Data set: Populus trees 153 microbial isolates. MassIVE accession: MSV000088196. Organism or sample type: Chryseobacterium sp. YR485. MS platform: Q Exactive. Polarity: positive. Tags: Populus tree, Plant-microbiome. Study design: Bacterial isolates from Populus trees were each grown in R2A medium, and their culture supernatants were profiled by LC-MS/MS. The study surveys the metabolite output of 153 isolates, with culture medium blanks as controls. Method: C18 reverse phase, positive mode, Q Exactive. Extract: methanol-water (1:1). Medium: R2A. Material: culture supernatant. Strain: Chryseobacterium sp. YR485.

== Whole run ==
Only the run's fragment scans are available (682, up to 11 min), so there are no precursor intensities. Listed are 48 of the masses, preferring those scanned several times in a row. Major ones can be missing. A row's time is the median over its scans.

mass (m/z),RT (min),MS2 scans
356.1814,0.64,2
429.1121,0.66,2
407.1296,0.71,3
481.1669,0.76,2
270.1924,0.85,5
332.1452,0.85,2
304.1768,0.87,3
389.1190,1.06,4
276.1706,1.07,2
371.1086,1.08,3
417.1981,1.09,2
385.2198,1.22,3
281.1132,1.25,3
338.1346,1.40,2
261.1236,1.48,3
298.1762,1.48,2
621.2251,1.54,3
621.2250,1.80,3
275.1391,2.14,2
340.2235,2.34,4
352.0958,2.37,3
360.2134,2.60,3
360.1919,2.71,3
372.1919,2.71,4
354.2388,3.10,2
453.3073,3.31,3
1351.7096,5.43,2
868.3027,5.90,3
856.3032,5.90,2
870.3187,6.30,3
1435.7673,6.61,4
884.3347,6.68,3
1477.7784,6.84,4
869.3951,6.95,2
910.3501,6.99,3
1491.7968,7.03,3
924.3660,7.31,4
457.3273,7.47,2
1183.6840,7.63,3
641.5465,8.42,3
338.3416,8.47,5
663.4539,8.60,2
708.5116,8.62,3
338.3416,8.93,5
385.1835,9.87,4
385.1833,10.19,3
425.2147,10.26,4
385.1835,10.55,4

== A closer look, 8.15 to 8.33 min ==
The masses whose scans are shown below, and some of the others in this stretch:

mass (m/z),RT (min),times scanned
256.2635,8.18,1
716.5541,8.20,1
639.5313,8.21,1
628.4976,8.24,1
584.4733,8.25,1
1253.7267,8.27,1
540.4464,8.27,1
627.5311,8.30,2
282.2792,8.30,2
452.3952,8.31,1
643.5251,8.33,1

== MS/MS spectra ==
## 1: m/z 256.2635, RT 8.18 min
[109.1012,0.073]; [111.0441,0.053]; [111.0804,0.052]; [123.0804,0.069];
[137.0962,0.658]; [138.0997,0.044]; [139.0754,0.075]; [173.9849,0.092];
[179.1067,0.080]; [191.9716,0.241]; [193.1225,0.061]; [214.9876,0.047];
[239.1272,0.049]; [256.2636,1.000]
Tentative composition C16H34NO+. May be an in-source fragment.

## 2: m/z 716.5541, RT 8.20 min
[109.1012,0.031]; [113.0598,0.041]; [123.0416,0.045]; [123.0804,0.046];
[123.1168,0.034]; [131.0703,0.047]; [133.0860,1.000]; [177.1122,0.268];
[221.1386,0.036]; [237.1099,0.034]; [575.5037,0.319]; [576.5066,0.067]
Likely formula C36H74O12 ([M+NH4]+, ion C36H78NO12+). This scan alone may not settle the call. Confidence 0.82.
Peaks: 113.0598 C6H9O2+; 123.0804 C8H11O+; 131.0703 C6H11O3+; 133.0860 C6H13O3+; 177.1122 C8H17O4+
Possible structures for C36H74O12 [M+NH4]+ (probability): CCCCCCCCCCCCCCOCCOCCOCCOCCOCCOCCOCCOCCOCCOCCOCCO (0.42); none of these (0.58)

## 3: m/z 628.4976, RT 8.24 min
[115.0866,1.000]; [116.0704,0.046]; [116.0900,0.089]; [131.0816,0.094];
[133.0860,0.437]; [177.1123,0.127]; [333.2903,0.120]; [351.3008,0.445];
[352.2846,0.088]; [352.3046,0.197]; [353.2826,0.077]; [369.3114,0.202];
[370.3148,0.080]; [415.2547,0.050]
Tentative composition C32H70NO10+. This scan alone may not settle the call.

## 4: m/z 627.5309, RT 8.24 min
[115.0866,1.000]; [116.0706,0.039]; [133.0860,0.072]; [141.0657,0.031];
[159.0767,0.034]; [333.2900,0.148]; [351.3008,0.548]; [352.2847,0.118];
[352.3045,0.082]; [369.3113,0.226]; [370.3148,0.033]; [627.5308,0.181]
Likely formula C36H70N2O6 ([M+H]+, ion C36H71N2O6+). Confidence 0.89. Class: Carboxylic acids and derivatives.
Peaks: 115.0866 C5H11N2O+; 333.2900 C21H37N2O+; 351.3008 C21H39N2O2+; 352.2847 C21H38NO3+; 369.3113 C21H41N2O3+; 627.5308 precursor

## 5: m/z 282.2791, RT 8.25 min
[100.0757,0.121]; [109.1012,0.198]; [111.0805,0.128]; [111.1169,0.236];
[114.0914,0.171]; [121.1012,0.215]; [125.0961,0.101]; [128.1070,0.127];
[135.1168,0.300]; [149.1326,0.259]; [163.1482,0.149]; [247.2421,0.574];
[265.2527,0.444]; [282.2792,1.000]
Tentatively the lipid FA 18:1 amide (C18H35NO, [M+H]+). Confidence 0.53.
Peaks: 100.0757 C5H10NO+; 109.1012 C8H13+; 111.0805 C7H11O+; 111.1169 C8H15+; 114.0914 C6H12NO+; 121.1012 C9H13+; 125.0961 C8H13O+; 128.1070 C7H14NO+; 135.1168 C10H15+; 149.1326 C11H17+; 247.2421 C18H31+ (loss of H2O + NH3); 265.2527 C18H33O+ (loss of NH3); 282.2792 precursor

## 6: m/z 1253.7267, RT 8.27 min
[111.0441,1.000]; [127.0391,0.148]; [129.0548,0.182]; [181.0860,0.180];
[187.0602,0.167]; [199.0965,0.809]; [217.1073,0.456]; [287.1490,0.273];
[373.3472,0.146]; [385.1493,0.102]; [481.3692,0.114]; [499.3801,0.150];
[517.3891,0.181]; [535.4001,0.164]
Tentative composition C62H109O25+. Confidence 0.64.
Peaks: 111.0441 C6H7O2+; 127.0391 C6H7O3+; 129.0548 C6H9O3+; 181.0860 C10H13O3+; 187.0602 C8H11O5+; 199.0965 C10H15O4+; 217.1073 C10H17O5+; 287.1490 C14H23O6+; 373.3472 C26H45O+; 385.1493 C18H25O9+; 481.3692 C32H49O3+; 499.3801 C32H51O4+; 517.3891 C32H53O5+
Possible structures for C62H108O25 [M+H]+ (probability): CCCCCCCCCCCC(=O)OC1C(OC2C(C)OC3OC4C(OC(CCCCC)CCCCCCCCCC(=O)OC3C2O)OC(C)C(O)C4O)OC(C)C(OC2OC(C)C(OC(=O)CCC)C(O)C2OC2OC(CO)C(O)C(O)C2O)C1O (0.18); Purginoside IV, CCCCCCCCCC(=O)OC1C(OC2C(C)OC3OC4C(OC(CCCCC)CCCCCCCCCC(=O)OC3C2O)OC(C)C(O)C4O)OC(C)C(OC2OC(C)C(OC(=O)CCCCC)C(O)C2O)C1OC1OC(CO)C(O)C(O)C1O (0.04); none of these (0.78)

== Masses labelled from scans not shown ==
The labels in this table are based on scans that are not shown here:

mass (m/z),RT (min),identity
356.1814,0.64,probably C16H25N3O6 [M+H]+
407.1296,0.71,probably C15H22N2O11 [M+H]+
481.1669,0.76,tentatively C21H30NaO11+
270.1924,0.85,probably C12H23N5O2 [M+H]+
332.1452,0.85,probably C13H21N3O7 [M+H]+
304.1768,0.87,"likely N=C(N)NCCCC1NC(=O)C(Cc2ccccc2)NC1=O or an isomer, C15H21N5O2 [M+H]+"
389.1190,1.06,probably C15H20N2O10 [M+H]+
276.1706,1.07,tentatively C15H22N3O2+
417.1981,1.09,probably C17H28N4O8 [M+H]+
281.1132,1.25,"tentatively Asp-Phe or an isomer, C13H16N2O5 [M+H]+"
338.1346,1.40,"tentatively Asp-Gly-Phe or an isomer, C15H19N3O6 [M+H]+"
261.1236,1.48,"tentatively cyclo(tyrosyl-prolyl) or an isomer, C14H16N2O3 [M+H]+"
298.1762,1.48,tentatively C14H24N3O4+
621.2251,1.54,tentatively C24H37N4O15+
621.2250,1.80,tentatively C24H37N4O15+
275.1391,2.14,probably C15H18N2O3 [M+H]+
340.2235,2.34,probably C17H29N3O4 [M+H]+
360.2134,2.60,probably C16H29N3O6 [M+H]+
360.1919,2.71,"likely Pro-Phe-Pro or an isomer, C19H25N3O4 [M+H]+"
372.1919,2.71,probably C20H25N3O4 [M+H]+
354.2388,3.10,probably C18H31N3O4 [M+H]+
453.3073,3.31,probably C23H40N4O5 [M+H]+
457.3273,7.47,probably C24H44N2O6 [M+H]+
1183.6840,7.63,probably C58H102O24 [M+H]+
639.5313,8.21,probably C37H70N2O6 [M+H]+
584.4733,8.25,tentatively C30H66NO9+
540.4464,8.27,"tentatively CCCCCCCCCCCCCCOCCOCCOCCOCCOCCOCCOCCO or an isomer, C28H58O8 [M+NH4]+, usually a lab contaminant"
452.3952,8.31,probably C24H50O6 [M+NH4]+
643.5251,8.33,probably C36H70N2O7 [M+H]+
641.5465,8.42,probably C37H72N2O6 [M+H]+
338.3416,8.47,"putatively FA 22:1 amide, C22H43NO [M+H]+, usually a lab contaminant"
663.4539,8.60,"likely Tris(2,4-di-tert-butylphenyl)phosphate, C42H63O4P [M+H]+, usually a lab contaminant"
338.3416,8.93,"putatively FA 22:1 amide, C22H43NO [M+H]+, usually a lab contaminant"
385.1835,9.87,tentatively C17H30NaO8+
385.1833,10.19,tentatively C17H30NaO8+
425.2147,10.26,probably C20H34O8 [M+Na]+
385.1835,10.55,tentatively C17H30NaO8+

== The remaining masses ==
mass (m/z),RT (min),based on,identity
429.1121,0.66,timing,probably [M+Na]+ of the molecule that gives 407.1296 (C15H22N2O11)
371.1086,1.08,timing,probably [M+H-H2O]+ of the molecule that gives 389.1190 (C15H20N2O10)
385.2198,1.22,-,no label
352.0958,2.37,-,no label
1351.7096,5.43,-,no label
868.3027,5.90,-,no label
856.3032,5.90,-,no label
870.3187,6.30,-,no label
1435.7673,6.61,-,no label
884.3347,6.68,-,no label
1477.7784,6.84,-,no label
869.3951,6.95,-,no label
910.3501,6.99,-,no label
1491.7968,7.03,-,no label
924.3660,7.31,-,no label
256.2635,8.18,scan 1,tentatively C16H34NO+
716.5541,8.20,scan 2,probably C36H74O12 [M+NH4]+
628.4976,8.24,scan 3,tentatively C32H70NO10+
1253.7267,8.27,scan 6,tentatively C62H109O25+
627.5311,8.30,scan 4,probably C36H70N2O6 [M+H]+
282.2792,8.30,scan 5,"tentatively FA 18:1 amide, C18H35NO [M+H]+, usually a lab contaminant"
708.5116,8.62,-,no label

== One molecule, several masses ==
- At 0.71 min, 2 masses probably come from one molecule, C15H22N2O11: 407.1296 [M+H]+ and 429.1121 [M+Na]+.
- At 1.06 min, 2 masses probably come from one molecule, C15H20N2O10: 389.1190 [M+H]+ and 371.1086 [M+H-H2O]+.